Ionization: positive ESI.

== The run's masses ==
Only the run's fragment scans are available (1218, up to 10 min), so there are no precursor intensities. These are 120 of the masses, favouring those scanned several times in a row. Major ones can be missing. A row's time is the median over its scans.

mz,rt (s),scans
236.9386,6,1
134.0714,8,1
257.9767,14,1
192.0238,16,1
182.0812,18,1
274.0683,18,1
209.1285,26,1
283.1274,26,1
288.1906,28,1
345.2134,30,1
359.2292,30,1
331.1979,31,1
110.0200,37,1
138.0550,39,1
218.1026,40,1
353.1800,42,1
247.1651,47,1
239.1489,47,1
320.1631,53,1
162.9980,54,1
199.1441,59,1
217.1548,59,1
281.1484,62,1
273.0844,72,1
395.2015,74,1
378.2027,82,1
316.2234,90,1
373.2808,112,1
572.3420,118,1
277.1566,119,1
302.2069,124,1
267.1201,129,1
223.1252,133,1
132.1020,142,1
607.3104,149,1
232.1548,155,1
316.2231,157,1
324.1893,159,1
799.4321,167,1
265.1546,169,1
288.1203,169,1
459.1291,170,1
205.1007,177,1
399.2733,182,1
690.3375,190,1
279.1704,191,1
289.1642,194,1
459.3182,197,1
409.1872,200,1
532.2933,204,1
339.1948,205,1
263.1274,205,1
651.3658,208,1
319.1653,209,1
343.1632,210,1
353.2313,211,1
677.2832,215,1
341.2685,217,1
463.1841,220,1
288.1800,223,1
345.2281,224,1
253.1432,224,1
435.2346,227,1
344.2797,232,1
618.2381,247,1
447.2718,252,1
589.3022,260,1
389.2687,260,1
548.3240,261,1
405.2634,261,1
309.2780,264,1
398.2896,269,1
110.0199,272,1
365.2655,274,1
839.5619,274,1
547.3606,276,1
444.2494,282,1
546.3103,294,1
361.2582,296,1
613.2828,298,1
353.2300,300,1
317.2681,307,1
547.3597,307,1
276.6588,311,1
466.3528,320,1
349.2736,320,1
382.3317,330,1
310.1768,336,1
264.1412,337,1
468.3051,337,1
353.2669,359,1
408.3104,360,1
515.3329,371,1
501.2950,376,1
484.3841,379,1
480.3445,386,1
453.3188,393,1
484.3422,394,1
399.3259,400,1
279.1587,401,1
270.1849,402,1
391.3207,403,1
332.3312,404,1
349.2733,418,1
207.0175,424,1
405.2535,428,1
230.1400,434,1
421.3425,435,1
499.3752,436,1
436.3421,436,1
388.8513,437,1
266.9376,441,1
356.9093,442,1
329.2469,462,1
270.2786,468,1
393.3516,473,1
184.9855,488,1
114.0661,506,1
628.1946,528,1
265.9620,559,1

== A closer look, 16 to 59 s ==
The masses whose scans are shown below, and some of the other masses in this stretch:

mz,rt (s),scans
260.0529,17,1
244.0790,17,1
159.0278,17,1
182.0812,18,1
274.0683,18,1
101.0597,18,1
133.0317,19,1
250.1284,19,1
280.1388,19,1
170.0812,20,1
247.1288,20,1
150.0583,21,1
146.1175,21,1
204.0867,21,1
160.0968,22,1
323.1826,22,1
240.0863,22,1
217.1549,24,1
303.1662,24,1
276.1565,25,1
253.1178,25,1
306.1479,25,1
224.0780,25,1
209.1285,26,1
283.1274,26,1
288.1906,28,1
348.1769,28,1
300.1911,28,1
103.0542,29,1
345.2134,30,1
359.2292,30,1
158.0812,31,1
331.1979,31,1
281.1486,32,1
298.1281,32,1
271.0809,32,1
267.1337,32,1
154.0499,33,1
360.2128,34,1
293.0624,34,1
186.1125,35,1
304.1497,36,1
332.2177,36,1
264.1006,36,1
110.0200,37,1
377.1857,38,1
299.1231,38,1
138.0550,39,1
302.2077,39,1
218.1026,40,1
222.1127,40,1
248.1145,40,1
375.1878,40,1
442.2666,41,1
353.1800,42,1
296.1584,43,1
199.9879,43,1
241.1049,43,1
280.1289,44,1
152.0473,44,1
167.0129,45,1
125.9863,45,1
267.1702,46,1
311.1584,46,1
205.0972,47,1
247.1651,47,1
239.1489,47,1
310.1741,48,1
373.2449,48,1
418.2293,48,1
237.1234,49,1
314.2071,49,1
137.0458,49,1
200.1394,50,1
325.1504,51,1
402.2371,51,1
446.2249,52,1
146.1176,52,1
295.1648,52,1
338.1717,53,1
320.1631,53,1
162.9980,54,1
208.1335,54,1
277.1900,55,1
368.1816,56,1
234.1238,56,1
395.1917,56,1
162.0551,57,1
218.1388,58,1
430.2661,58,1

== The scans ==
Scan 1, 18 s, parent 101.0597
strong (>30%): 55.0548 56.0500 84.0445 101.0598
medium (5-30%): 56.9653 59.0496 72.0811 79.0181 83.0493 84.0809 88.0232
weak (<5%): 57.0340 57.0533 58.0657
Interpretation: Likely formula C5H8O2 ([M+H]+, ion C5H9O2+). Estimated probability 0.97.
Candidates for C5H8O2 [M+H]+, with the chance of each:
5-valerolactone, O=C1CCCCO1 (48%)
4-pentenoic acid, C=CCCC(=O)O (5%)
Gamma-Valerolactone, CC1CCC(=O)O1 (5%)
Glutaraldehyde, O=CCCCC=O (3%)
not listed (39%)
Peak assignments:
101.0598 = C5H9O2+ precursor
83.0493 = C5H7O+ (loss of H2O)
59.0496 = C3H7O+ (loss of C2H2O)
55.0548 = C4H7+ (loss of CH2O2)

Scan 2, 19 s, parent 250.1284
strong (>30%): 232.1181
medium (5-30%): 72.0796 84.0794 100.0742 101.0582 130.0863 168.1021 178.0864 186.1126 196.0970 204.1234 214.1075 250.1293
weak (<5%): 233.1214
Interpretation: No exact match. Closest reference: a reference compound, CC(CO)NC(C=O)C(O)C(O)C(O)CO ([M+H]+ 238.1285), shifted by +12.0000 (+C). Formula C10H19NO6, [M+H]+. Treat the relationship as a lead only.
Peak assignments:
250.1293 = C10H20NO6+ precursor
232.1181 = C10H18NO5+ (loss of H2O)
214.1075 = C10H16NO4+ (loss of 2 H2O)
196.0970 = C10H14NO3+ (loss of 3 H2O)
186.1126 = C9H16NO3+ (loss of CH2O2 + H2O)
178.0864 = C10H12NO2+
168.1021 = C9H14NO2+
130.0863 = C6H12NO2+ (loss of C4H8O4)

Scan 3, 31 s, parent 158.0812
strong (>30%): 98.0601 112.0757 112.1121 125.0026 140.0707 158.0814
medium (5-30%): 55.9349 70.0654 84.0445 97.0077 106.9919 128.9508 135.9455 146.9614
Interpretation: Ion formula C7H12NO3+; adduct and structure open. Estimated probability 0.97.
Peak assignments:
158.0814 = C7H12NO3+ precursor
140.0707 = C7H10NO2+ (loss of H2O)
112.0757 = C6H10NO+ (loss of CH2O2)
98.0601 = C5H8NO+ (loss of C2H4O2)
84.0445 = C4H6NO+ (loss of C3H6O2)
70.0654 = C4H8N+ (loss of C3H4O3)

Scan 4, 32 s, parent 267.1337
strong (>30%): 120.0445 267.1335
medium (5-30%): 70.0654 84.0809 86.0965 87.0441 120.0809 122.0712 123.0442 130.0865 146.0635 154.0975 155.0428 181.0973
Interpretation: Ion formula C13H19N2O4+; adduct and structure open. Estimated probability 0.98.
Peak assignments:
267.1335 = C13H19N2O4+ precursor
181.0973 = C9H13N2O2+ (loss of C4H6O2)
130.0865 = C6H12NO2+ (loss of C7H7NO2)
123.0442 = C7H7O2+ (loss of C6H12N2O2)
120.0809 = C8H10N+ (loss of C5H9NO4)
120.0445 = C7H6NO+ (loss of C6H13NO3)
87.0441 = C4H7O2+ (loss of C9H12N2O2)
86.0965 = C5H12N+ (loss of C8H7NO4)
84.0809 = C5H10N+ (loss of C8H9NO4)
70.0654 = C4H8N+ (loss of C9H11NO4)

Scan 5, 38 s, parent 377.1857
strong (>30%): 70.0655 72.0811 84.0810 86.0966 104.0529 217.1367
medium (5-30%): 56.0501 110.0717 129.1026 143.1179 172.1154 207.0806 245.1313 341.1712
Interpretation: Likely formula C15H28N4O5S ([M+H]+, ion C15H29N4O5S+). Estimated probability 0.96. Likely class: Polypeptides.
Candidates for C15H28N4O5S [M+H]+, with the chance of each:
CSCCC(NC(=O)C(C)NC(=O)C(N)C(C)C)C(=O)NCC(=O)O (in silico) (10%)
not listed (90%)
Peak assignments:
245.1313 = C11H21N2O2S+ (loss of C4H8N2O3)
217.1367 = C10H21N2OS+ (loss of C5H8N2O4)
172.1154 = C9H18NS+
143.1179 = C7H15N2O+
129.1026 = C6H13N2O+
110.0717 = C5H8N3+
104.0529 = C4H10NS+
86.0966 = C5H12N+
84.0810 = C5H10N+
72.0811 = C4H10N+
70.0655 = C4H8N+
56.0501 = C3H6N+

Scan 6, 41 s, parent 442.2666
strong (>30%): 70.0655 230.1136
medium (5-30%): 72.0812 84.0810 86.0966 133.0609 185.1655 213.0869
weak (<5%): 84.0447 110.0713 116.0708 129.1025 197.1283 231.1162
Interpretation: Likely formula C20H35N5O6 ([M+H]+, ion C20H36N5O6+). Estimated probability 0.99.
Candidates for C20H35N5O6 [M+H]+, with the chance of each:
CC(C)CC(N)C(=O)NC(C(=O)N1CCCC1C(=O)NC(CC(N)=O)C(=O)O)C(C)C (in silico) (7%)
CCC(C)C(N)C(=O)NC(C(=O)N1CCCC1C(=O)NC(CC(N)=O)C(=O)O)C(C)C (in silico) (4%)
not listed (89%)
Peak assignments:
230.1136 = C9H16N3O4+
213.0869 = C9H13N2O4+
185.1655 = C10H21N2O+
133.0609 = C4H9N2O3+
116.0708 = C5H10NO2+
86.0966 = C5H12N+
84.0810 = C5H10N+
72.0812 = C4H10N+
70.0655 = C4H8N+

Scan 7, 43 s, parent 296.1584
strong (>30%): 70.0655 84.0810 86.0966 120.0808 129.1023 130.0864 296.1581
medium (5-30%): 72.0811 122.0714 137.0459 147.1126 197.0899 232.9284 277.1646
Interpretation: Tentative composition C12H23N3NaO4+. A better scan would help confirm this. Estimated probability 0.72.
Peak assignments:
296.1581 = C12H23N3NaO4+ precursor
197.0899 = C7H14N2NaO3+ (loss of C5H9NO)
147.1126 = C6H15N2O2+ (loss of C6H8NNaO2)
130.0864 = C6H12NO2+ (loss of C6H11N2NaO2)
129.1023 = C6H13N2O+ (loss of C6H10NNaO3)
122.0714 = C6H8N3+
120.0808 = C8H10N+
86.0966 = C5H12N+
84.0810 = C5H10N+
72.0811 = C4H10N+
70.0655 = C4H8N+

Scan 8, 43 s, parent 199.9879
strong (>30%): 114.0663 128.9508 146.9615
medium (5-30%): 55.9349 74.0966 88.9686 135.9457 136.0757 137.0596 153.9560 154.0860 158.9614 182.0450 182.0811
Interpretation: Reads as inorganic or metal-containing ion. Estimated probability 0.80.

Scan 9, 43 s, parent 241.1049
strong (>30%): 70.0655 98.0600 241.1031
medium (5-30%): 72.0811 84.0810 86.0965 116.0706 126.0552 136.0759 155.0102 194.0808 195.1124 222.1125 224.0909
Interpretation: By mass alone: 136.0759 C8H10NO+, 116.0706 C5H10NO2+, 98.0600 C5H8NO+, 86.0965 C5H12N+, 84.0810 C5H10N+, 72.0811 C4H10N+, 70.0655 C4H8N+. Often a marker: 136.0759 (tyrosine immonium), 86.0965 (leucine or isoleucine immonium), 84.0810 (lysine or pipecolate immonium); isomers are possible. No confident formula. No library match.

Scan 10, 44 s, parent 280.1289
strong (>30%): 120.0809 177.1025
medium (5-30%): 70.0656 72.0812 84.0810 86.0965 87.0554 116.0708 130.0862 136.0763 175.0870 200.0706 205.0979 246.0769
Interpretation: [M+H]+ of C13H17N3O4; a weak lead is asparaginyl-phenylalanine, NC(=O)CC(N)C(=O)NC(Cc1ccccc1)C(=O)O or something close to it. Estimated probability 0.68. Likely class: Carboxylic acids and derivatives.
Peak assignments:
205.0979 = C11H13N2O2+ (loss of C2H5NO2)
200.0706 = C12H10NO2+
177.1025 = C10H13N2O+ (loss of C3H5NO3)
175.0870 = C10H11N2O+ (loss of C3H7NO3)
136.0763 = C8H10NO+ (loss of C5H8N2O3)
130.0862 = C6H12NO2+ (loss of C7H6N2O2)
120.0809 = C8H10N+ (loss of C5H8N2O4)
116.0708 = C5H10NO2+ (loss of C8H8N2O2)
87.0554 = C3H7N2O+ (loss of C10H11NO3)
86.0965 = C5H12N+ (loss of C8H6N2O4)
84.0810 = C5H10N+ (loss of C8H8N2O4)
72.0812 = C4H10N+
70.0656 = C4H8N+

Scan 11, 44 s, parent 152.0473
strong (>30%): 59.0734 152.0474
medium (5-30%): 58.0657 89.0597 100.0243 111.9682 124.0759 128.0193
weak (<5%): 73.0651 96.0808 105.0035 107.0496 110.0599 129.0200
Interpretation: Tentative composition C6H11KNO+. Another ion of the same compound would help confirm this.

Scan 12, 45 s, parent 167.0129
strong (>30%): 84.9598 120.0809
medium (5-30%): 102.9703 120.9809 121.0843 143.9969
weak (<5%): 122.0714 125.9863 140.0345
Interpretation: Likely calcium adduct ion: CaC5H7N2O2+. Estimated probability 0.86.

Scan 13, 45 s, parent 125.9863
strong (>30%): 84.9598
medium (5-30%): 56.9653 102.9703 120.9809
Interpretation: Likely calcium adduct ion: CaC3H4NO2+. Estimated probability 0.65.

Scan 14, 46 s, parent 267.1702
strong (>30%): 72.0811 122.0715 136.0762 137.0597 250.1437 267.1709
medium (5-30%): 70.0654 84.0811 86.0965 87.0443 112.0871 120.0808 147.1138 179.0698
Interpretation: [M+H]+ of C14H22N2O3; best candidate, uncertain: COc1cc(CCC(=O)NCCCCN)ccc1O. Estimated probability 0.60.
Candidates for C14H22N2O3 [M+H]+, with the chance of each:
COc1cc(CCC(=O)NCCCCN)ccc1O (60%)
COc1ccc(CCC(=O)NCCCCN)cc1O (in silico) (4%)
not listed (36%)
Peak assignments:
267.1709 = C14H23N2O3+ precursor
250.1437 = C14H20NO3+ (loss of NH3)
179.0698 = C10H11O3+ (loss of C4H12N2)
147.1138 = C6H15N2O2+ (loss of C8H8O)
137.0597 = C8H9O2+ (loss of C6H14N2O)
136.0762 = C8H10NO+ (loss of C6H13NO2)
120.0808 = C8H10N+ (loss of C6H13NO3)
87.0443 = C4H7O2+ (loss of C10H16N2O)
86.0965 = C5H12N+ (loss of C9H11NO3)
84.0811 = C5H10N+ (loss of C9H13NO3)
72.0811 = C4H10N+ (loss of C10H13NO3)
70.0654 = C4H8N+ (loss of C10H15NO3)

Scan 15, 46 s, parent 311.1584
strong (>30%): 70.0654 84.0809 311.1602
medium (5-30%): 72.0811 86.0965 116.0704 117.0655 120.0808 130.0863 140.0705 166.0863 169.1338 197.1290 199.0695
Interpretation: Likely formula C15H22N2O5 ([M+H]+, ion C15H23N2O5+). Estimated probability 0.70.
Peak assignments:
311.1602 = C15H23N2O5+ precursor
197.1290 = C10H17N2O2+ (loss of C5H6O3)
169.1338 = C9H17N2O+ (loss of C6H6O4)
166.0863 = C9H12NO2+ (loss of C6H11NO3)
140.0705 = C7H10NO2+ (loss of C8H13NO3)
130.0863 = C6H12NO2+ (loss of C9H11NO3)
120.0808 = C8H10N+ (loss of C7H13NO5)
117.0655 = C4H9N2O2+ (loss of C11H14O3)
116.0704 = C5H10NO2+ (loss of C10H13NO3)
86.0965 = C5H12N+
84.0809 = C5H10N+
72.0811 = C4H10N+
70.0654 = C4H8N+

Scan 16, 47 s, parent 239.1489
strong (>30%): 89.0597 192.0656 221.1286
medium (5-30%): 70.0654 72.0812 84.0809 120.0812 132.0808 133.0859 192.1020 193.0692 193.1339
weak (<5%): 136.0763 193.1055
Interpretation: By mass alone: 133.0859 C6H13O3+, 132.0808 C9H10N+, 120.0812 C8H10N+, 89.0597 C4H9O2+, 84.0809 C5H10N+, 72.0812 C4H10N+, 70.0654 C4H8N+. Often a marker: 133.0859 (polyethylene glycol unit), 89.0597 (polyethylene glycol unit), 84.0809 (lysine or pipecolate immonium); isomers are possible. No confident formula. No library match.

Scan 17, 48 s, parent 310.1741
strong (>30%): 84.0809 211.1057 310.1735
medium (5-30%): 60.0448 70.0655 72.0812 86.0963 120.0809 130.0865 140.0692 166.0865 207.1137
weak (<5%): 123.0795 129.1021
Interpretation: Likely formula C13H25N3O4 ([M+Na]+, ion C13H25N3NaO4+). Estimated probability 0.73.
Peak assignments:
310.1735 = C13H25N3NaO4+ precursor
211.1057 = C8H16N2NaO3+ (loss of C5H9NO)
207.1137 = C11H15N2O2+
166.0865 = C9H12NO2+
140.0692 = C5H11NNaO2+ (loss of C8H14N2O2)
130.0865 = C6H12NO2+ (loss of C7H13N2NaO2)
129.1021 = C6H13N2O+ (loss of C7H12NNaO3)
120.0809 = C8H10N+
86.0963 = C5H12N+
84.0809 = C5H10N+
72.0812 = C4H10N+
70.0655 = C4H8N+
60.0448 = C2H6NO+

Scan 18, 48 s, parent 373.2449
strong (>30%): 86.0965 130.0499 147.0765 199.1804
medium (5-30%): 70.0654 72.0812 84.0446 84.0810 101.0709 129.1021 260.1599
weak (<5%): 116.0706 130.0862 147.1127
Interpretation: [M+H]+ of C17H32N4O5; a weak lead is Ile-Ile-Gln, CCC(C)C(N)C(=O)NC(C(=O)NC(CCC(N)=O)C(=O)O)C(C)CC or something close to it. Estimated probability 0.52.
Candidates for C17H32N4O5 [M+H]+, with the chance of each:
Ile-Ile-Gln, CCC(C)C(N)C(=O)NC(C(=O)NC(CCC(N)=O)C(=O)O)C(C)CC (12%)
Ile-Leu-Gln, CCC(C)C(N)C(=O)NC(CC(C)C)C(=O)NC(CCC(N)=O)C(=O)O (4%)
Leu-Leu-Gln, CC(C)CC(N)C(=O)NC(CC(C)C)C(=O)NC(CCC(N)=O)C(=O)O (3%)
not listed (81%)
Peak assignments:
260.1599 = C11H22N3O4+ (loss of C6H11NO)
199.1804 = C11H23N2O+ (loss of C6H10N2O4)
147.1127 = C6H15N2O2+
147.0765 = C5H11N2O3+
130.0862 = C6H12NO2+
130.0499 = C5H8NO3+
129.1021 = C6H13N2O+
101.0709 = C4H9N2O+
86.0965 = C5H12N+
84.0810 = C5H10N+
84.0446 = C4H6NO+
72.0812 = C4H10N+
70.0654 = C4H8N+

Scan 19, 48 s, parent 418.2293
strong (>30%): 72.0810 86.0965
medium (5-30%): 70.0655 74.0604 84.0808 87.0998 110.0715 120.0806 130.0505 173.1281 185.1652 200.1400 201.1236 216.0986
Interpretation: Tentative composition C17H32N5O7+. Another ion of the same compound would help confirm this. Estimated probability 0.56.
Peak assignments:
216.0986 = C8H14N3O4+
201.1236 = C9H17N2O3+
200.1400 = C9H18N3O2+
185.1652 = C10H21N2O+
173.1281 = C8H17N2O2+
130.0505 = C5H8NO3+
120.0806 = C8H10N+
110.0715 = C5H8N3+
86.0965 = C5H12N+
84.0808 = C5H10N+
74.0604 = C3H8NO+
72.0810 = C4H10N+
70.0655 = C4H8N+

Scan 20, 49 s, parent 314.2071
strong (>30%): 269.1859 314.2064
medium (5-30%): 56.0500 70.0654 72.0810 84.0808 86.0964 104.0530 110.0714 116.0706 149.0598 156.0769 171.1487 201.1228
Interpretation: Likely formula C15H27N3O4 ([M+H]+, ion C15H28N3O4+). A better scan would help confirm this. Estimated probability 0.71.
Peak assignments:
314.2064 = C15H28N3O4+ precursor
269.1859 = C14H25N2O3+ (loss of CH3NO)
201.1228 = C9H17N2O3+ (loss of C6H11NO)
171.1487 = C9H19N2O+ (loss of C6H9NO3)
156.0769 = C6H10N3O2+ (loss of C9H18O2)
149.0598 = C9H9O2+
116.0706 = C5H10NO2+ (loss of C10H18N2O2)
110.0714 = C5H8N3+
86.0964 = C5H12N+
84.0808 = C5H10N+
72.0810 = C4H10N+
70.0654 = C4H8N+
56.0500 = C3H6N+

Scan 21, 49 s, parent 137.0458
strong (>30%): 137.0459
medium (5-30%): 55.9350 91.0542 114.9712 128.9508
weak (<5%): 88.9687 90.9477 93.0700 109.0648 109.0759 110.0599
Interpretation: Tentative composition C5H5N4O+. A better scan would help confirm this.

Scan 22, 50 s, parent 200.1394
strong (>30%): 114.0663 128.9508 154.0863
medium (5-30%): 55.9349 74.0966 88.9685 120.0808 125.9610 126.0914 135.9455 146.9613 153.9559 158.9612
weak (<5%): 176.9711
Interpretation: By mass alone: 154.0863 C8H12NO2+, 126.0914 C7H12NO+, 120.0808 C8H10N+, 114.0663 C4H8N3O+, 74.0966 C4H12N+. No confident formula. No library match.

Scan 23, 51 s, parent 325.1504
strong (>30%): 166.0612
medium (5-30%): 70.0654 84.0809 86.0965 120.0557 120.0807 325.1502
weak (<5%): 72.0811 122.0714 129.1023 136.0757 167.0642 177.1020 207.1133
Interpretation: Tentative composition C14H21N4O5+. Estimated probability 0.66. Likely class: Carboxylic acids and derivatives.
Peak assignments:
325.1502 = C14H21N4O5+ precursor
207.1133 = C11H15N2O2+ (loss of C3H6N2O3)
166.0612 = C7H8N3O2+ (loss of C7H13NO3)
136.0757 = C8H10NO+ (loss of C6H11N3O4)
129.1023 = C6H13N2O+ (loss of C8H8N2O4)
120.0807 = C8H10N+
120.0557 = C6H6N3+
86.0965 = C5H12N+
84.0809 = C5H10N+
72.0811 = C4H10N+
70.0654 = C4H8N+

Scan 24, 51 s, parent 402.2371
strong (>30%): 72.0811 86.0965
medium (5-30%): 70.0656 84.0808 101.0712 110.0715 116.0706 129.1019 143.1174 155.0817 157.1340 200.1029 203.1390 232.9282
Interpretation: By mass alone: 157.1340 C8H17N2O+, 155.0817 C7H11N2O2+, 116.0706 C5H10NO2+, 110.0715 C5H8N3+, 101.0712 C4H9N2O+, 86.0965 C5H12N+, 84.0808 C5H10N+, 72.0811 C4H10N+, 70.0656 C4H8N+. Often a marker: 86.0965 (leucine or isoleucine immonium), 84.0808 (lysine or pipecolate immonium), 70.0656 (proline immonium); isomers are possible. No confident formula. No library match.

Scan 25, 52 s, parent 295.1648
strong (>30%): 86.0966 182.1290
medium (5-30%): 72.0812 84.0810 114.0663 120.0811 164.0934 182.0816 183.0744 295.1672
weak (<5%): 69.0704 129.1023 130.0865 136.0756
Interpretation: Likely formula C15H22N2O4 ([M+H]+, ion C15H23N2O4+). Estimated probability 0.96. Likely class: Carboxylic acids and derivatives.
Candidates for C15H22N2O4 [M+H]+, with the chance of each:
Ile-Tyr, CCC(C)C(N)C(=O)NC(Cc1ccc(O)cc1)C(=O)O (27%)
H-Leu-Tyr-OH, CC(C)CC(N)C(=O)NC(Cc1ccc(O)cc1)C(=O)O (11%)
not listed (62%)
Peak assignments:
295.1672 = C15H23N2O4+ precursor
182.0816 = C9H12NO3+ (loss of C6H11NO)
130.0865 = C6H12NO2+ (loss of C9H11NO2)
129.1023 = C6H13N2O+ (loss of C9H10O3)
120.0811 = C8H10N+ (loss of C7H13NO4)
86.0966 = C5H12N+
84.0810 = C5H10N+
72.0812 = C4H10N+

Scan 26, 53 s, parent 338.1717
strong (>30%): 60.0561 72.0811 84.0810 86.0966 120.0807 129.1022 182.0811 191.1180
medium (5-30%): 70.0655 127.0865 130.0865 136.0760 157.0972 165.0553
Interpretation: [M+H]+ of C16H23N3O5; a weak lead is Thr-Ala-Phe, CC(NC(=O)C(N)C(C)O)C(=O)NC(Cc1ccccc1)C(=O)O or something close to it. Estimated probability 0.50.
Peak assignments:
191.1180 = C11H15N2O+ (loss of C5H9NO4)
182.0811 = C9H12NO3+ (loss of C7H12N2O2)
165.0553 = C9H9O3+ (loss of C7H15N3O2)
157.0972 = C7H13N2O2+ (loss of C9H11NO3)
136.0760 = C8H10NO+
130.0865 = C6H12NO2+
129.1022 = C6H13N2O+
127.0865 = C6H11N2O+
120.0807 = C8H10N+
86.0966 = C5H12N+
84.0810 = C5H10N+
72.0811 = C4H10N+
70.0655 = C4H8N+

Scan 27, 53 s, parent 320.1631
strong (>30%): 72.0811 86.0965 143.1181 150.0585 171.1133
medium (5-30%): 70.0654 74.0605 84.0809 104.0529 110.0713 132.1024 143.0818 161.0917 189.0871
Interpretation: Likely formula C13H25N3O4S ([M+H]+, ion C13H26N3O4S+). Estimated probability 0.96.
Candidates for C13H25N3O4S [M+H]+, with the chance of each:
Val-Ala-Met, CSCCC(NC(=O)C(C)NC(=O)C(N)C(C)C)C(=O)O (28%)
not listed (72%)
Peak assignments:
189.0871 = C7H13N2O4+ (loss of C6H13NS)
171.1133 = C8H15N2O2+ (loss of C5H11NO2S)
161.0917 = C6H13N2O3+ (loss of C7H13NOS)
150.0585 = C5H12NO2S+ (loss of C8H14N2O2)
143.1181 = C7H15N2O+ (loss of C6H11NO3S)
143.0818 = C6H11N2O2+ (loss of C7H15NO2S)
132.1024 = C6H14NO2+ (loss of C7H12N2O2S)
110.0713 = C5H8N3+
104.0529 = C4H10NS+
86.0965 = C5H12N+
84.0809 = C5H10N+
74.0605 = C3H8NO+
72.0811 = C4H10N+
70.0654 = C4H8N+

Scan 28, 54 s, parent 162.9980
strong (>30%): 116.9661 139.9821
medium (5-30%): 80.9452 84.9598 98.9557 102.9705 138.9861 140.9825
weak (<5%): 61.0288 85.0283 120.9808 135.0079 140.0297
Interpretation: Reads as inorganic or metal-containing ion. A better scan would help confirm this. Estimated probability 0.78.

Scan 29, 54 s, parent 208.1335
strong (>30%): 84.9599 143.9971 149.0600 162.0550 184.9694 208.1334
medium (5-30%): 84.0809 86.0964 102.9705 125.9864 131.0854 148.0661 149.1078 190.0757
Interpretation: Tentative composition C12H18NO2+. Some main peaks are unassigned, so the spectrum may be mixed.

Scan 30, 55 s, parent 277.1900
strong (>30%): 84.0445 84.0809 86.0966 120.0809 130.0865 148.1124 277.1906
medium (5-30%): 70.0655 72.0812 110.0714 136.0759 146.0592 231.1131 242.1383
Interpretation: Ion formula C16H25N2O2+; adduct and structure open. Estimated probability 0.99.
Peak assignments:
277.1906 = C16H25N2O2+ precursor
148.1124 = C10H14N+ (loss of C6H11NO2)
146.0592 = C9H8NO+ (loss of C7H17NO)
136.0759 = C8H10NO+ (loss of C8H15NO)
130.0865 = C6H12NO2+ (loss of C10H13N)
120.0809 = C8H10N+ (loss of C8H15NO2)
86.0966 = C5H12N+ (loss of C11H13NO2)
84.0809 = C5H10N+ (loss of C11H15NO2)
84.0445 = C4H6NO+ (loss of C12H19NO)
72.0812 = C4H10N+
70.0655 = C4H8N+

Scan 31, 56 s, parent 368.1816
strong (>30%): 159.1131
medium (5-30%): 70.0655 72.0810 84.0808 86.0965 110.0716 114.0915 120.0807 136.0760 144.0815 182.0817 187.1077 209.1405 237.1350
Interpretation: [M+H]+ of C17H25N3O6; a weak lead is Ser-Val-Tyr, CC(C)C(NC(=O)C(N)CO)C(=O)NC(Cc1ccc(O)cc1)C(=O)O or something close to it. Estimated probability 0.52.
Candidates for C17H25N3O6 [M+H]+, with the chance of each:
Ser-Val-Tyr, CC(C)C(NC(=O)C(N)CO)C(=O)NC(Cc1ccc(O)cc1)C(=O)O (28%)
Val-Ser-Tyr, CC(C)C(N)C(=O)NC(CO)C(=O)NC(Cc1ccc(O)cc1)C(=O)O (5%)
not listed (67%)
Peak assignments:
187.1077 = C8H15N2O3+ (loss of C9H11NO3)
182.0817 = C9H12NO3+ (loss of C8H14N2O3)
159.1131 = C7H15N2O2+
144.0815 = C10H10N+
136.0760 = C8H10NO+
120.0807 = C8H10N+
114.0915 = C6H12NO+
110.0716 = C5H8N3+
86.0965 = C5H12N+
84.0808 = C5H10N+
72.0810 = C4H10N+
70.0655 = C4H8N+

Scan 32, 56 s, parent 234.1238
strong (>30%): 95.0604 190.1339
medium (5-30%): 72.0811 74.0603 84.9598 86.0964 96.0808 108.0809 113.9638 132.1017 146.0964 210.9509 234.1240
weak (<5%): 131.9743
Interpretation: Tentative composition C12H16N3O2+. Estimated probability 0.65.
Candidates for C12H15N3O2 [M+H]+, with the chance of each:
Cc1ccc(C)n1C(Cc1cnc[nH]1)C(=O)O (41%)
Cc1cc(C(=O)O)c(C)n1CCc1cnc[nH]1 (9%)
not listed (50%)
Peak assignments:
234.1240 = C12H16N3O2+ precursor
190.1339 = C11H16N3+ (loss of CO2)
146.0964 = C10H12N+ (loss of C2H4N2O2)
108.0809 = C7H10N+ (loss of C5H6N2O2)
96.0808 = C6H10N+ (loss of C6H6N2O2)
95.0604 = C5H7N2+ (loss of C7H9NO2)
86.0964 = C5H12N+ (loss of C7H4N2O2)
74.0603 = C3H8NO+ (loss of C9H8N2O)
72.0811 = C4H10N+ (loss of C8H6N2O2)

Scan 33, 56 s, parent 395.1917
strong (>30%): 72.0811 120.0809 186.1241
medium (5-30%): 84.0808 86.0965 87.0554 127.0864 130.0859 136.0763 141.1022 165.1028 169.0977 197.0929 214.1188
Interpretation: [M+H]+ of C18H26N4O6; a weak lead is Asn-Val-Tyr, CC(C)C(NC(=O)C(N)CC(N)=O)C(=O)NC(Cc1ccc(O)cc1)C(=O)O or something close to it. Estimated probability 0.52.
Peak assignments:
214.1188 = C9H16N3O3+ (loss of C9H11NO3)
197.0929 = C9H13N2O3+ (loss of C9H14N2O3)
186.1241 = C8H16N3O2+
169.0977 = C8H13N2O2+
165.1028 = C9H13N2O+
141.1022 = C7H13N2O+
136.0763 = C8H10NO+
130.0859 = C6H12NO2+
127.0864 = C6H11N2O+
120.0809 = C8H10N+
87.0554 = C3H7N2O+
86.0965 = C5H12N+
84.0808 = C5H10N+
72.0811 = C4H10N+

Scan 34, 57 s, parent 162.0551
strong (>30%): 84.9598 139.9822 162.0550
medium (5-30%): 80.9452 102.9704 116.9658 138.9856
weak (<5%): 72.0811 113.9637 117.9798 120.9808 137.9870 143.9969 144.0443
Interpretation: Likely magnesium adduct ion: MgC3H12N3OS+. Estimated probability 0.56.

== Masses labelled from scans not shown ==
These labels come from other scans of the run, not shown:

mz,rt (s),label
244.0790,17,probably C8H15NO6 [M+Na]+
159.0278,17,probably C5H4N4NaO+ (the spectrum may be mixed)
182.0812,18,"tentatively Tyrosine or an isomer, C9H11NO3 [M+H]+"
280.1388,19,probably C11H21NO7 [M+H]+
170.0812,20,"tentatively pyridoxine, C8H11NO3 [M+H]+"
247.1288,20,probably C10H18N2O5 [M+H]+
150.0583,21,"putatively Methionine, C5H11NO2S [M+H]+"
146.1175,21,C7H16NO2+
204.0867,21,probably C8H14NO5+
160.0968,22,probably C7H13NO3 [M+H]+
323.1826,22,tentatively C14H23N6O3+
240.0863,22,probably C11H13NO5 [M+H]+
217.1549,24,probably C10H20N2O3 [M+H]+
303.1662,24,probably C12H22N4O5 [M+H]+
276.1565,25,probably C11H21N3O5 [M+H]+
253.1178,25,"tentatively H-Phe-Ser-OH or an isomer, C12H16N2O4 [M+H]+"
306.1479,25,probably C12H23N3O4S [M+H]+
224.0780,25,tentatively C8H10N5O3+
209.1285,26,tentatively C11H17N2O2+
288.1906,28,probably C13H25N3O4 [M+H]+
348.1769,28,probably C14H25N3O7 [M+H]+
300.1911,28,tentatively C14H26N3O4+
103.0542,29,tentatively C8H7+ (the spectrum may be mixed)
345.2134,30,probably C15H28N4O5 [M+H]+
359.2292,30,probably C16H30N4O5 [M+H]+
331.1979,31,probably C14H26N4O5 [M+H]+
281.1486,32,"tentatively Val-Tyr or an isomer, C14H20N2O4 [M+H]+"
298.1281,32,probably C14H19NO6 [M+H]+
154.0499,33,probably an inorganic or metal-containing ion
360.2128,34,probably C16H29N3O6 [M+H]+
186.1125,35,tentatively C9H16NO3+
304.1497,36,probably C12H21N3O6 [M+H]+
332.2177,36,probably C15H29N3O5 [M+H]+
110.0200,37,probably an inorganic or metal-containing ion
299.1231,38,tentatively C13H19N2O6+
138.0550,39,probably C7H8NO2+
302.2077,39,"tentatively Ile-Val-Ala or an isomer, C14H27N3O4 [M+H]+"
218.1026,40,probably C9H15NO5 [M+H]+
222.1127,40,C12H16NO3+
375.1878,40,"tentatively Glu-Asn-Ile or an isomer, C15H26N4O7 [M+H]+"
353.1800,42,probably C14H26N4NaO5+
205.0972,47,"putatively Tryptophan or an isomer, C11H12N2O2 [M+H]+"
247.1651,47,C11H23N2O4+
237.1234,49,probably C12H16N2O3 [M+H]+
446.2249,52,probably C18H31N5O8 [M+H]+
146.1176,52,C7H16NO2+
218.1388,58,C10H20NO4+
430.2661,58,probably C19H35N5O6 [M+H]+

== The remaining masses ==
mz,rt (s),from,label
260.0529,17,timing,probably [M+K]+ of the molecule that gives 244.0790 (C8H15NO6)
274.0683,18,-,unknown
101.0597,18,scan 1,probably C5H8O2 [M+H]+
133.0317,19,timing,probably [M+H-NH3]+ of the molecule that gives 150.0583 (putatively Methionine)
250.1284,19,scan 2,probably C10H19NO6 [M+H]+
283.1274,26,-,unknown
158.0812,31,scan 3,C7H12NO3+
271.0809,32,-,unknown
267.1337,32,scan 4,C13H19N2O4+
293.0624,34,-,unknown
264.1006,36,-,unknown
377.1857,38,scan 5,probably C15H28N4O5S [M+H]+
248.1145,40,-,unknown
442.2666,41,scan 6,probably C20H35N5O6 [M+H]+
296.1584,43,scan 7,tentatively C12H23N3NaO4+
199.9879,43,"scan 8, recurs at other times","probably an inorganic or metal-containing ion (perhaps background, or a peak's tail)"
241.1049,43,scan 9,unknown
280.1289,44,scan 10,"tentatively asparaginyl-phenylalanine or an isomer, C13H17N3O4 [M+H]+"
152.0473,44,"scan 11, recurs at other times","tentatively C6H11KNO+ (perhaps background, or a peak's tail)"
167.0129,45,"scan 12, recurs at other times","probably a calcium adduct ion (perhaps background, or a peak's tail)"
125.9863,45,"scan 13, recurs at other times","probably a calcium adduct ion (perhaps background, or a peak's tail)"
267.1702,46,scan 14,"tentatively COc1cc(CCC(=O)NCCCCN)ccc1O, C14H22N2O3 [M+H]+"
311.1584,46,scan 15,probably C15H22N2O5 [M+H]+
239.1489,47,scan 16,unknown
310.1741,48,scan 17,probably C13H25N3O4 [M+Na]+
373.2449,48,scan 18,"tentatively Ile-Ile-Gln or an isomer, C17H32N4O5 [M+H]+"
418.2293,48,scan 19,tentatively C17H32N5O7+
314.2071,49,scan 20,probably C15H27N3O4 [M+H]+
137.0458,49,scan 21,tentatively C5H5N4O+
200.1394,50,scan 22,unknown
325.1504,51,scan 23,tentatively C14H21N4O5+
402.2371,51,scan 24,unknown
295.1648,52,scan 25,probably C15H22N2O4 [M+H]+
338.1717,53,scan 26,"tentatively Thr-Ala-Phe or an isomer, C16H23N3O5 [M+H]+"
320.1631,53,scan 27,probably C13H25N3O4S [M+H]+
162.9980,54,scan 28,probably an inorganic or metal-containing ion
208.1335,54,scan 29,tentatively C12H18NO2+ (the spectrum may be mixed)
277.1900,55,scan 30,C16H25N2O2+
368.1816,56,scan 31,"tentatively Ser-Val-Tyr or an isomer, C17H25N3O6 [M+H]+"
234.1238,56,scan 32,tentatively C12H16N3O2+
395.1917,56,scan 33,"tentatively Asn-Val-Tyr or an isomer, C18H26N4O6 [M+H]+"
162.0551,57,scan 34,probably a magnesium adduct ion

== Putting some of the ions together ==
- At 17 s, 2 masses probably come from one molecule, C8H15NO6: 244.0790 [M+Na]+ and 260.0529 [M+K]+.
- At 21 s, 2 masses probably come from one molecule, putatively Methionine (C5H11NO2S): 150.0583 [M+H]+ and 133.0317 [M+H-NH3]+.